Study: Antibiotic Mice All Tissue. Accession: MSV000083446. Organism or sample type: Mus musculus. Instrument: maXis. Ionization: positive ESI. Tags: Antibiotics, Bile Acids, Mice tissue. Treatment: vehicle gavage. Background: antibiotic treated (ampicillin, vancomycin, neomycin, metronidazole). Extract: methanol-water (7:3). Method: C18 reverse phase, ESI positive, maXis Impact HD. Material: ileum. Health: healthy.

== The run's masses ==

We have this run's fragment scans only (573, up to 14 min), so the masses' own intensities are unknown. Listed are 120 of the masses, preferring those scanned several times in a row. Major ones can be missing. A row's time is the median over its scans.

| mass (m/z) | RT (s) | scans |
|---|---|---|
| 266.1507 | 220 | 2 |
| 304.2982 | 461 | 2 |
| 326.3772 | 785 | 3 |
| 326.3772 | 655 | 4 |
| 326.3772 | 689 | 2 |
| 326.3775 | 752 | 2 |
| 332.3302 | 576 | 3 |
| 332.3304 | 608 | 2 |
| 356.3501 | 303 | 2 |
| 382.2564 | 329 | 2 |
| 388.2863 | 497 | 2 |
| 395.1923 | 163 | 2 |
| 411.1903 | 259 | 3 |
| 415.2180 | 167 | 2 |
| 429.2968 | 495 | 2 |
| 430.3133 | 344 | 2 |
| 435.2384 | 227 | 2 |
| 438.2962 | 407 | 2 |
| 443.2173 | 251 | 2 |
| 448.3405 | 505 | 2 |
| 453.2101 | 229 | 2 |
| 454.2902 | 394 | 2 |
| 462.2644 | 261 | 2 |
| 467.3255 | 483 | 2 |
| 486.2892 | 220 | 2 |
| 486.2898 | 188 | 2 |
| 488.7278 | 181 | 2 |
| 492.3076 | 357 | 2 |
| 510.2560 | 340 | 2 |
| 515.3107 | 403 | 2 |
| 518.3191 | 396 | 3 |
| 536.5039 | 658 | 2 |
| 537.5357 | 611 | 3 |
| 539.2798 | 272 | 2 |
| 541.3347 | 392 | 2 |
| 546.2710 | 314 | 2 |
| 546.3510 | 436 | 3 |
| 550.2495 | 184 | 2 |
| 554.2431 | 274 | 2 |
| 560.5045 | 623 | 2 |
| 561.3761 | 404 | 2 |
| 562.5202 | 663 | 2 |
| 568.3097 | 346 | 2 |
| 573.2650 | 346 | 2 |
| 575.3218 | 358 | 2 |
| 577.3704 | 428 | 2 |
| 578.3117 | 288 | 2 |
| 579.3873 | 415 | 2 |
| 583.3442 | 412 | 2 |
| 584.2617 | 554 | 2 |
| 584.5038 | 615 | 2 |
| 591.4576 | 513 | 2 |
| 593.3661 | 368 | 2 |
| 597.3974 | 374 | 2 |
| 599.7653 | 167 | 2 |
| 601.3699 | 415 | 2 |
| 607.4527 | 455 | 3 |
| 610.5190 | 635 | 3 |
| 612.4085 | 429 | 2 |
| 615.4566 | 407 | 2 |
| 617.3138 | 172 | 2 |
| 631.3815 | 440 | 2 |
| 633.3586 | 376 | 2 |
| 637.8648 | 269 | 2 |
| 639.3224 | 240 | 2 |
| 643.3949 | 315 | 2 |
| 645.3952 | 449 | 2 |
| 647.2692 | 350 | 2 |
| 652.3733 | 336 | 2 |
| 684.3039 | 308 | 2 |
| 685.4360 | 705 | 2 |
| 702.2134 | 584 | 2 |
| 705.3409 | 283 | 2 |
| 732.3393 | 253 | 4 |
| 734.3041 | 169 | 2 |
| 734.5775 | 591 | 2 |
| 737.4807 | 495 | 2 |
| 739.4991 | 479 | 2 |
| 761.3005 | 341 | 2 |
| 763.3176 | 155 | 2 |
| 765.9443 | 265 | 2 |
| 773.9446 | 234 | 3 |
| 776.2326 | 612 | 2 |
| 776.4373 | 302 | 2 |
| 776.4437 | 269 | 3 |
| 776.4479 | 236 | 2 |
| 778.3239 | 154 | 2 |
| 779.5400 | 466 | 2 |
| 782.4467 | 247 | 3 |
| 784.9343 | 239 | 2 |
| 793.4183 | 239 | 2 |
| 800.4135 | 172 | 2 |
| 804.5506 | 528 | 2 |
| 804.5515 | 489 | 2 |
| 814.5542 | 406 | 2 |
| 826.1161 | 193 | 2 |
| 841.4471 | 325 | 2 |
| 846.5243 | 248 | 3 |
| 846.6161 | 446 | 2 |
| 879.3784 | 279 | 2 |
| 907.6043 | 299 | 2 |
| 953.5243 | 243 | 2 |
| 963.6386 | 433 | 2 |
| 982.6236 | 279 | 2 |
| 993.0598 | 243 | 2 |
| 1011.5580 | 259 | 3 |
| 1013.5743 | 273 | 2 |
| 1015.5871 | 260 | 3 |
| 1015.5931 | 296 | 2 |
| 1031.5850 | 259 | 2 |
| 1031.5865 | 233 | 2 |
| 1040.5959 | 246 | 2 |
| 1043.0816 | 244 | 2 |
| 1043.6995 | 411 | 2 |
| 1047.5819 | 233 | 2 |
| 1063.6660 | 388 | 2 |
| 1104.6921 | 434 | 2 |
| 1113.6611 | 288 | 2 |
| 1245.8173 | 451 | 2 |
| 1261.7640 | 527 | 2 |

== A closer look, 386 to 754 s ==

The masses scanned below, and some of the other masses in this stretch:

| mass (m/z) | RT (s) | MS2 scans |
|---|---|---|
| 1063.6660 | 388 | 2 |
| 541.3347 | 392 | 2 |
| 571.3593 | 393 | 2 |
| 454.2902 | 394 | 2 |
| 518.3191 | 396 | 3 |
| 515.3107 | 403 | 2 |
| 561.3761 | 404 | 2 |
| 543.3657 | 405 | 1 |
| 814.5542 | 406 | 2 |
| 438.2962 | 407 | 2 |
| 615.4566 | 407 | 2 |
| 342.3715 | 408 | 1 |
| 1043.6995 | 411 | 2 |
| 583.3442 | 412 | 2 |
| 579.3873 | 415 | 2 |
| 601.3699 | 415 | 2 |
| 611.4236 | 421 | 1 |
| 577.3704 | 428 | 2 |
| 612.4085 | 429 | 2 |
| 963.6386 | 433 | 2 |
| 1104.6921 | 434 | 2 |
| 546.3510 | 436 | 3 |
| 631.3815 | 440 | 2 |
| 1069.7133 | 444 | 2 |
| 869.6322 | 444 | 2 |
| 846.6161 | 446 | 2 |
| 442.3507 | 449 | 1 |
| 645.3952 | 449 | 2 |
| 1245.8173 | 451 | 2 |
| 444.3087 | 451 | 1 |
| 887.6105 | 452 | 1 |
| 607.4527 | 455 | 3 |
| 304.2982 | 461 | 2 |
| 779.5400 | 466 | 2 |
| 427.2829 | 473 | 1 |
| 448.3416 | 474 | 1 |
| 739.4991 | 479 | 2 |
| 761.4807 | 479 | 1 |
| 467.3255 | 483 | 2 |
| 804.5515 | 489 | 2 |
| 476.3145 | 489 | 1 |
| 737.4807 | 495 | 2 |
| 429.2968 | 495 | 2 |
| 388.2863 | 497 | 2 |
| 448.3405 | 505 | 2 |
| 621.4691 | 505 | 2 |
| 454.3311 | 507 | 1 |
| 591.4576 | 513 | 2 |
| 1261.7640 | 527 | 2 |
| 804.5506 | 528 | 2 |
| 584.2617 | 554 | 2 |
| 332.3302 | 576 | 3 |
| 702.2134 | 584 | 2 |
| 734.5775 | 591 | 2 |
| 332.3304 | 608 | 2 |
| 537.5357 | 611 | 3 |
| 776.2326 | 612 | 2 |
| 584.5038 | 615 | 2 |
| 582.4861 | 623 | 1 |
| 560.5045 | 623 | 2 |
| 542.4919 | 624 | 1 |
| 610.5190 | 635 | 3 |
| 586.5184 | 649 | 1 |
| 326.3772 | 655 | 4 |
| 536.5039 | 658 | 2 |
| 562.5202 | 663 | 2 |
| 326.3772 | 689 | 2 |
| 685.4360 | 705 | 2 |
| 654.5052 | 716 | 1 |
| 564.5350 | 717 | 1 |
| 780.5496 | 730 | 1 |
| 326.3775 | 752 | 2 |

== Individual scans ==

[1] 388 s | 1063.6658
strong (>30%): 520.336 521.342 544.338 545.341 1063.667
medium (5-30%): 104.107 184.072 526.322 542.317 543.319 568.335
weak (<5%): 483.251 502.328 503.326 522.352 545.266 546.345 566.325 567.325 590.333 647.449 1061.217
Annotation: Best ion formula, uncertain: C52H100N2NaO14P2+. What was isolated is the M+2 isotope of that ion.

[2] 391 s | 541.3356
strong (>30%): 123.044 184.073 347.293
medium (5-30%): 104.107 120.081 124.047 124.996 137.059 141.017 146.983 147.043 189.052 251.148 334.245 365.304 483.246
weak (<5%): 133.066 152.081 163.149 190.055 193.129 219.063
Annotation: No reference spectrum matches. No confident formula. Losses from the precursor: C6H8O6 to 365.304. Small ions: 120.081 C8H10N+, 104.107 C5H14NO+. Often a marker: 104.107 (choline); isomers are possible.

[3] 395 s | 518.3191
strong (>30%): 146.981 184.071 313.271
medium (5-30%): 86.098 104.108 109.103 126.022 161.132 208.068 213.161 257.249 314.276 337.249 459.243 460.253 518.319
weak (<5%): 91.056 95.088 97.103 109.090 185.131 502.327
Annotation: Fragment formulas: 313.271 C19H37O3+, 146.981 C2H5NaO4P+, 104.108 C5H14NO+. A weak lead: LPC 16:0, C24H50NO7P, [M+Na]+. Confidence 0.69.

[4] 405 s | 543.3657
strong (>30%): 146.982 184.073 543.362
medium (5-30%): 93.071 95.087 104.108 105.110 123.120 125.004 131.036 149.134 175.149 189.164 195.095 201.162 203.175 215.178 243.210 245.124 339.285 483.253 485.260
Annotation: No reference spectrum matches. No confident formula. Small ions: 104.108 C5H14NO+, 93.071 C7H9+. Often a marker: 104.108 (choline); isomers are possible.

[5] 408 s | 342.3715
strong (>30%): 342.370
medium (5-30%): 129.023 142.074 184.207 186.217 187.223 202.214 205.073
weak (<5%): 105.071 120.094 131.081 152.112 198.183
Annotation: The ion is C22H48NO+. A better scan would help confirm this.

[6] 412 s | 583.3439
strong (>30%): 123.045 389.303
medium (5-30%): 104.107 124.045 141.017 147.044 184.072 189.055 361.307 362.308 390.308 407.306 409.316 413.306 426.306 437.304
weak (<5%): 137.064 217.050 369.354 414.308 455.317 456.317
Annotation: Fragment formulas: 389.303 C25H41O3+, 147.044 C9H7O2+, 123.045 C7H7O2+. C31H51O10+; most likely C31H50O10 as [M+H]+. No structure assigned. Confidence 0.90.

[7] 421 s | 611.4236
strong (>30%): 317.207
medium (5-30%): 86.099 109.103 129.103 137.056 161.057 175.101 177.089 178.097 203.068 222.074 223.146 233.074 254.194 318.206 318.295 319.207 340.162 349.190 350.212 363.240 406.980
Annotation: Assigned product ions: 318.206 C19H28NO3+, 317.207 C15H29N2O5+, 203.068 C7H11N2O5+, 137.056 C3H9N2O4+, 129.103 C6H13N2O+. Best ion formula, uncertain: C33H59N2O8+. Confidence 0.59.

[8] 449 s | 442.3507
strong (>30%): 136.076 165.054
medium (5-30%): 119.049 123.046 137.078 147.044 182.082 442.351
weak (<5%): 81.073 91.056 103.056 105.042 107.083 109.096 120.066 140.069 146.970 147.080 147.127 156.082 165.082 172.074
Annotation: Best ion formula, uncertain: C25H48NO5+. A better scan would help confirm this. Confidence 0.75.

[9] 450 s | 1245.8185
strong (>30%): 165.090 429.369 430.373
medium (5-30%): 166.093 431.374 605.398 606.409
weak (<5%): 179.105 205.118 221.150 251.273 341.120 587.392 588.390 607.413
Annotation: Assigned product ions: 429.369 C29H49O2+, 165.090 C10H13O2+. Best ion formula, uncertain: C70H117O18+. Confidence 0.77.

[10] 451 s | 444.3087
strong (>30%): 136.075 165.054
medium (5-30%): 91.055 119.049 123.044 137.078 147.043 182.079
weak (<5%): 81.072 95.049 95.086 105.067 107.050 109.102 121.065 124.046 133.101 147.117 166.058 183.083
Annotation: Diagnostic: 136.075 tyrosine immonium. FA 18:2 amide of tyrosine, C27H41NO4, [M+H]+ (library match).

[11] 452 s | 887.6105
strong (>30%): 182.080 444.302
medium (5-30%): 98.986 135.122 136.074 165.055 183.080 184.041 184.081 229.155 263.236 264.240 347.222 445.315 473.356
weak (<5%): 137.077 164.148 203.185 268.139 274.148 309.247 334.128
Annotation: Appears at about the same time as scan 10, and the two masses fit one molecule, C27H41NO4, as [M+H]+ there and [2M+H]+ here. So this ion is probably C54H83N2O8+.

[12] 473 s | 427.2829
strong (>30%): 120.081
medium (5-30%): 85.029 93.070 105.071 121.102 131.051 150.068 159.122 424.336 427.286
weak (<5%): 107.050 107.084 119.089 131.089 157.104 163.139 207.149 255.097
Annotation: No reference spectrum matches. No confident formula. Small ions: 121.102 C9H13+, 120.081 C8H10N+, 105.071 C8H9+, 93.070 C7H9+, 85.029 C4H5O2+. Often a marker: 120.081 (phenylalanine immonium); isomers are possible.

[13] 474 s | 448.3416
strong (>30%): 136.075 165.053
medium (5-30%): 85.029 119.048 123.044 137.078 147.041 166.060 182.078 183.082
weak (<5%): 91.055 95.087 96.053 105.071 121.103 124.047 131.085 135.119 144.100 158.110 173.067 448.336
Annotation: Tentatively N-docosanoyltaurine, CCCCCCCCCCCCCCCCCCCCCC(=O)NCCS(=O)(=O)O or a related isomer (C24H49NO4S, [M+H]+). A better scan would help confirm this. Confidence 0.67.

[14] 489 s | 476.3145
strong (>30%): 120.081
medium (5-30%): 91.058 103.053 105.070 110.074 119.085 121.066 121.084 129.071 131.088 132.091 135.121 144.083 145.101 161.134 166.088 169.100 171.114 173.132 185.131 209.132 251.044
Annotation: Assigned ions: 209.132 C16H17+, 173.132 C13H17+, 120.081 C8H10N+. Probably FA 22:6 amide of phenylalanine, C31H41NO3, as [M+H]+. Confidence 0.76.

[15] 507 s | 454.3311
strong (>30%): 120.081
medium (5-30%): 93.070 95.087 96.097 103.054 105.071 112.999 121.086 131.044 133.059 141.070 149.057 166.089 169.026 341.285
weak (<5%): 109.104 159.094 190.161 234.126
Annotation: C29H44NO3+; most likely C29H43NO3 as [M+H]+. No structure assigned. A better scan would help confirm this. Confidence 0.76.

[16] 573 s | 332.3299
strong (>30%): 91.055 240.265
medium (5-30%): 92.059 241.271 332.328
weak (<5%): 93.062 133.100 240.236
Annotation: Tentatively Benzyl-dimethyl-tetradecylammonium, CCCCCCCCCCCCCC[N+](C)(C)Cc1ccccc1 or a related isomer (C23H42N, [M]+). Confidence 0.54. Class: Benzene and substituted derivatives. A better scan would help confirm this.
Chance of each structure for C23H42N [M]+: 0.27 Benzyl-dimethyl-tetradecylammonium, CCCCCCCCCCCCCC[N+](C)(C)Cc1ccccc1; 0.73 something else

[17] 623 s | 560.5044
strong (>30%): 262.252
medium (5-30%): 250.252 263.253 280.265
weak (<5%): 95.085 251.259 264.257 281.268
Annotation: Fragments: 280.265 C18H34NO+, 262.252 C18H32N+. A weak lead: Cer 36:4;O2, C36H65NO3, [M+H]+. Confidence 0.51.

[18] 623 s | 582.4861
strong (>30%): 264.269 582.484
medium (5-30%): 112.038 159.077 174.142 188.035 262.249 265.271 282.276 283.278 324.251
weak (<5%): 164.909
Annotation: Comes out with scan 17, and together they fit one molecule, C36H65NO3, as [M+H]+ there and [M+Na]+ here. Lipid Cer 36:4;O2 (C36H65NO3, [M+Na]+); chains and positions are not fixed. This ion alone may not settle the call. Confidence 0.91.

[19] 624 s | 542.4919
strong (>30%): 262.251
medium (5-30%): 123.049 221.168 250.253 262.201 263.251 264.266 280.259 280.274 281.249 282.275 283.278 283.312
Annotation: Elutes with scan 17, and together they fit one molecule, C36H65NO3, as [M+H]+ there and [M+H-H2O]+ here. Without that clue: Best ion formula, uncertain: C34H65NNaO2+. This ion alone may not settle the call. Confidence 0.51.

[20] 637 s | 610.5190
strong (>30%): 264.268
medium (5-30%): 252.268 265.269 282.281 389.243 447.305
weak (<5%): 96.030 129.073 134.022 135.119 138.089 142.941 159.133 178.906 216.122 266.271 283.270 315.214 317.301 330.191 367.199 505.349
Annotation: A weak lead: Cer 40:7;O2, C40H67NO3, [M+H]+. A better scan would help confirm this. Confidence 0.66.

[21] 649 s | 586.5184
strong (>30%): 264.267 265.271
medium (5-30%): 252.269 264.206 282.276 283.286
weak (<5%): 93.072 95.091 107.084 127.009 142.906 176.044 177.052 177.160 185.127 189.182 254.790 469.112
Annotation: A weak lead: Cer 38:5;O2, C38H67NO3, [M+H]+. A better scan would help confirm this. Confidence 0.51.

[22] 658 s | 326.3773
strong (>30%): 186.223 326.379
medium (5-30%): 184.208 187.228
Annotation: Tentatively Didecyl-dimethylammonium, CCCCCCCCCC[N+](C)(C)CCCCCCCCCC or a related isomer (C22H48N, [M]+). A better scan would help confirm this. Confidence 0.56.

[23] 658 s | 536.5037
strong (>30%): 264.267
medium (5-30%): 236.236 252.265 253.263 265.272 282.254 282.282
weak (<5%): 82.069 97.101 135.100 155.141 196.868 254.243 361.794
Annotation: Peaks explained: 264.267 C18H34N+, 236.236 C16H30N+, 97.101 C7H13+. Lipid: Cer 18:1;O2/16:1 (C34H65NO3, [M+H]+).

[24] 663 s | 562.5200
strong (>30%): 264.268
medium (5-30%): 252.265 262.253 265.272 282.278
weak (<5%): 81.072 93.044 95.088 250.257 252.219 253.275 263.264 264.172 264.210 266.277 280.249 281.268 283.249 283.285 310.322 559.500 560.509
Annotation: Fragment formulas: 264.268 C18H34N+, 262.253 C18H32N+. Lipid: Cer 18:1;O2/18:2 (C36H67NO3, [M+H]+).

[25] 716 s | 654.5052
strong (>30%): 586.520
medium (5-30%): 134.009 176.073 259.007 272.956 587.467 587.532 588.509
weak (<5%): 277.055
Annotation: Likely inorganic or metal-containing ion. A better scan would help confirm this. Confidence 0.76.

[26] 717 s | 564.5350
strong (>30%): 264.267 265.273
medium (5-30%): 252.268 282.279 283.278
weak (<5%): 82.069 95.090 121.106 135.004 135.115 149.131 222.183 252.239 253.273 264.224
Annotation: Assigned product ions: 282.279 C18H36NO+, 264.267 C18H34N+, 252.268 C17H34N+. [M+H]+ of Cer 18:1;O2/18:1, C36H69NO3 (rule-based lipid annotation).

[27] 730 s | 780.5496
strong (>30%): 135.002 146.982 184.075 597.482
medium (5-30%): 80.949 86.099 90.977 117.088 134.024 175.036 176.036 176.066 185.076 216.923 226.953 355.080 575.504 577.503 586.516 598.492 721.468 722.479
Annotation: Fragment formulas: 598.492 C35H69NO4P+, 575.504 C37H67O4+. Best ion formula, uncertain: C44H79NO8P+. Much of the strong signal is not assigned to this ion.

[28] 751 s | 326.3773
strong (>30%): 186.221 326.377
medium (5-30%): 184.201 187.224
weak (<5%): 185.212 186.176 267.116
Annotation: Tentatively Didecyl-dimethylammonium, CCCCCCCCCC[N+](C)(C)CCCCCCCCCC or a related isomer (C22H48N, [M]+). A better scan would help confirm this. Confidence 0.66.

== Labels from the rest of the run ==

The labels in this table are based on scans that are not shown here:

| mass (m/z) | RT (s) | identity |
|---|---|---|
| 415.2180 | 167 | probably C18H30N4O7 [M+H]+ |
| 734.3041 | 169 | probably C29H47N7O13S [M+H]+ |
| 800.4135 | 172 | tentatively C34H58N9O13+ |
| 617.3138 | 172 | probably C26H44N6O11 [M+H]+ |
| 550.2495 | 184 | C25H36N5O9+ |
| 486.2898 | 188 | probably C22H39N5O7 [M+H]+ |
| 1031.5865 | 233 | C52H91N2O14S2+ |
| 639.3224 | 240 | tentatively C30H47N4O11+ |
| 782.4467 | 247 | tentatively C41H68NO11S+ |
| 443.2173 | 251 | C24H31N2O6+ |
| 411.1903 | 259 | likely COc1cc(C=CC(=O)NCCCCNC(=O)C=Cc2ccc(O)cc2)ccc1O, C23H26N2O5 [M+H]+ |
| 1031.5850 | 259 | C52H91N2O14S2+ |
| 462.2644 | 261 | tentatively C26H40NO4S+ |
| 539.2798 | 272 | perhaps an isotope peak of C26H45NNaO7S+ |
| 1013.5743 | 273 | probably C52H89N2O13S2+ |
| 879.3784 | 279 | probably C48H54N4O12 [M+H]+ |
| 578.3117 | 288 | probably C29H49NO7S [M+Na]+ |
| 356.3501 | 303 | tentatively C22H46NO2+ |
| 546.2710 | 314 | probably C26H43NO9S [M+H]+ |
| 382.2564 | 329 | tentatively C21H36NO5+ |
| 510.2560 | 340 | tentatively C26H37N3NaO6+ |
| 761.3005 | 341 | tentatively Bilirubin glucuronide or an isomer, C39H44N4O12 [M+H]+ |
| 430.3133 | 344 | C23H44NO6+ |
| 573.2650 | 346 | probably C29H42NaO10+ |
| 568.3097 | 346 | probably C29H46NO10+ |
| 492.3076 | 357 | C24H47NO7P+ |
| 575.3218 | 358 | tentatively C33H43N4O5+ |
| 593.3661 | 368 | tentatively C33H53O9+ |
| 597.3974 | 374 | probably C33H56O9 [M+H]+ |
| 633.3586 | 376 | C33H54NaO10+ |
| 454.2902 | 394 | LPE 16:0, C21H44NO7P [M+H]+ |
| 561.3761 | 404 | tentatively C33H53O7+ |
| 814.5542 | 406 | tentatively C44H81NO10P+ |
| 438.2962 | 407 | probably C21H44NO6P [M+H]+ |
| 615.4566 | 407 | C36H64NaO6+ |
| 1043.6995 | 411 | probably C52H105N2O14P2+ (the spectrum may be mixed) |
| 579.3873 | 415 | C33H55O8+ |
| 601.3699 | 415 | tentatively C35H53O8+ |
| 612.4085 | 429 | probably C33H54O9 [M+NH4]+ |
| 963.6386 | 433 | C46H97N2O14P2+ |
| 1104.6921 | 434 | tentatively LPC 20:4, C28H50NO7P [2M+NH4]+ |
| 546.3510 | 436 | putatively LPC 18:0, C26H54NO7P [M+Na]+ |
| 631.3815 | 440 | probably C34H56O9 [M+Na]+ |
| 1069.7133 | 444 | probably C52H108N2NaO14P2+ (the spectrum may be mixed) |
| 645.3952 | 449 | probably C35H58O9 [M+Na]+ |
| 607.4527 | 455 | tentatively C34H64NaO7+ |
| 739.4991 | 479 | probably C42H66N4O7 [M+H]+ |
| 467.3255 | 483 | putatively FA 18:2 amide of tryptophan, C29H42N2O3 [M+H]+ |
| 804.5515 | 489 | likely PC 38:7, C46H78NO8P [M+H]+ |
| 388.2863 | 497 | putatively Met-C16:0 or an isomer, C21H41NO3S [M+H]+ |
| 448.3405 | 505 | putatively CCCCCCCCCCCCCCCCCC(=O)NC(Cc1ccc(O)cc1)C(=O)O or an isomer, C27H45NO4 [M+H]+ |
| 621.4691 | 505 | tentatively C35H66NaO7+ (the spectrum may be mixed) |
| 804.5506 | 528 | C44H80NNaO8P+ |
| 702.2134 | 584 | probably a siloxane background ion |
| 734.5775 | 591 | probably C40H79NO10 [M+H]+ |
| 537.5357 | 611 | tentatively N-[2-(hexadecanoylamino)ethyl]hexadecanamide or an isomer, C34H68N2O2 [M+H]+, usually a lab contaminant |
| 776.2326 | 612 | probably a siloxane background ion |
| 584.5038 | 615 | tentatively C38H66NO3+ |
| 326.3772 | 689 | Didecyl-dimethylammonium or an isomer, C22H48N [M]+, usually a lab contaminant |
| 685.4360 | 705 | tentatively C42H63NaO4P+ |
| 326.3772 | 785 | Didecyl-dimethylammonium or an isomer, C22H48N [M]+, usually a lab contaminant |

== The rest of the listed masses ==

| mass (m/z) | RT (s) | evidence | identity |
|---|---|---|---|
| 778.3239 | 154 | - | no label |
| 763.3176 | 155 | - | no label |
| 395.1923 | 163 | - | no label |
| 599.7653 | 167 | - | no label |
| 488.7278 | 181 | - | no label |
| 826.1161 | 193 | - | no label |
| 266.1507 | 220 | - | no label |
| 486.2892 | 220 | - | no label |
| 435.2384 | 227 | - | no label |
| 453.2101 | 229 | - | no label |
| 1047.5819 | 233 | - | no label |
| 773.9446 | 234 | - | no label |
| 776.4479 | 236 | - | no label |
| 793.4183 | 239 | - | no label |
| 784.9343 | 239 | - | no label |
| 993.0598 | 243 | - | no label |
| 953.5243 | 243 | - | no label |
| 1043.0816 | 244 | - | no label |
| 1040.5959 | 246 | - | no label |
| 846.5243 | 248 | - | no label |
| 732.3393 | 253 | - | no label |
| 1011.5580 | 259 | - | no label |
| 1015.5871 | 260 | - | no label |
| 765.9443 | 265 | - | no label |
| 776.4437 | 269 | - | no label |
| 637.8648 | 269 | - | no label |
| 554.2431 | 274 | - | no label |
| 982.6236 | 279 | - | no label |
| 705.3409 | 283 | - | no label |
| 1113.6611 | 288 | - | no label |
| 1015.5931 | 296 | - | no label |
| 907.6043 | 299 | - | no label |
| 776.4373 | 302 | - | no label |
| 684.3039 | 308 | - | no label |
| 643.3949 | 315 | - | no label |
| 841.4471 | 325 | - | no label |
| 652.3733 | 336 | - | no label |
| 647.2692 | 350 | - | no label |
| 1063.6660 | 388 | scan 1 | perhaps an isotope peak of C52H100N2NaO14P2+ |
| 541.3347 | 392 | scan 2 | no label |
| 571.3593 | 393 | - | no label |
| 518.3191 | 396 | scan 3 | tentatively LPC 16:0, C24H50NO7P [M+Na]+ |
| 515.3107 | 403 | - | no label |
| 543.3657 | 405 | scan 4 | no label |
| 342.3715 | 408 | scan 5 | probably C22H48NO+ |
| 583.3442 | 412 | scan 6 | probably C31H50O10 [M+H]+ |
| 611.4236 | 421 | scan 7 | tentatively C33H59N2O8+ |
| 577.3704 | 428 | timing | probably [M+H-H2O]+ of the molecule that gives 612.4085 (C33H54O9) |
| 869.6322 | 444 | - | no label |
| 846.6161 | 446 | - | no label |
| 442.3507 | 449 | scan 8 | tentatively C25H48NO5+ |
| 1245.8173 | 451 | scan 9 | tentatively C70H117O18+ |
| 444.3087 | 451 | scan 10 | putatively FA 18:2 amide of tyrosine, C27H41NO4 [M+H]+ |
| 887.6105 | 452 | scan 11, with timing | probably [2M+H]+ of the molecule that gives 444.3087 (putatively FA 18:2 amide of tyrosine) |
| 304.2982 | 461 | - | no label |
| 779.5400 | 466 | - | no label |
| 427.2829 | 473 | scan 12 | no label |
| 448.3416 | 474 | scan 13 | tentatively N-docosanoyltaurine or an isomer, C24H49NO4S [M+H]+ |
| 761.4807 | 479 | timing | probably [M+Na]+ of the molecule that gives 739.4991 (C42H66N4O7) |
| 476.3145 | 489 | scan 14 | likely FA 22:6 amide of phenylalanine, C31H41NO3 [M+H]+ |
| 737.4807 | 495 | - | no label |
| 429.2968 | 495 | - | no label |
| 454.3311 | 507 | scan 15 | probably C29H43NO3 [M+H]+ |
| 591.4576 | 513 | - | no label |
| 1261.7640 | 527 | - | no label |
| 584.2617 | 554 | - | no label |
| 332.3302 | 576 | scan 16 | tentatively Benzyl-dimethyl-tetradecylammonium or an isomer, C23H42N [M]+, usually a lab contaminant |
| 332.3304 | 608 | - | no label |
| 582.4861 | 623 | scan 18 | likely Cer 36:4;O2, C36H65NO3 [M+Na]+ |
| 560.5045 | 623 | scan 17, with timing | probably [M+H]+ of the molecule that gives 582.4861 (likely Cer 36:4;O2) |
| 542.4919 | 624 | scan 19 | tentatively C34H65NNaO2+ |
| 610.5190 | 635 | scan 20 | tentatively Cer 40:7;O2, C40H67NO3 [M+H]+ |
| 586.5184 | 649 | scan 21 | tentatively Cer 38:5;O2, C38H67NO3 [M+H]+ |
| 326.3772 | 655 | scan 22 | tentatively Didecyl-dimethylammonium or an isomer, C22H48N [M]+, usually a lab contaminant |
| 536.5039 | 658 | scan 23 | Cer 18:1;O2/16:1, C34H65NO3 [M+H]+ |
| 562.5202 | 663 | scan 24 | Cer 18:1;O2/18:2, C36H67NO3 [M+H]+ |
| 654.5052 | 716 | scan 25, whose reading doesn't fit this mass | no label |
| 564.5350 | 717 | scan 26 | Cer 18:1;O2/18:1, C36H69NO3 [M+H]+ |
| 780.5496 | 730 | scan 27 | tentatively C44H79NO8P+ (the spectrum may be mixed) |
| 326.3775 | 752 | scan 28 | tentatively Didecyl-dimethylammonium or an isomer, C22H48N [M]+, usually a lab contaminant |

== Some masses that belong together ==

- At 429 s, 2 masses probably come from one molecule, C33H54O9: 612.4085 [M+NH4]+ and 577.3704 [M+H-H2O]+.
- At 451 s, 2 masses probably come from one molecule, putatively FA 18:2 amide of tyrosine (C27H41NO4): 444.3087 [M+H]+ and 887.6105 [2M+H]+.
- At 479 s, 2 masses probably come from one molecule, C42H66N4O7: 739.4991 [M+H]+ and 761.4807 [M+Na]+.
- At 623 s, 2 masses probably come from one molecule, likely Cer 36:4;O2 (C36H65NO3): 582.4861 [M+Na]+ and 560.5045 [M+H]+.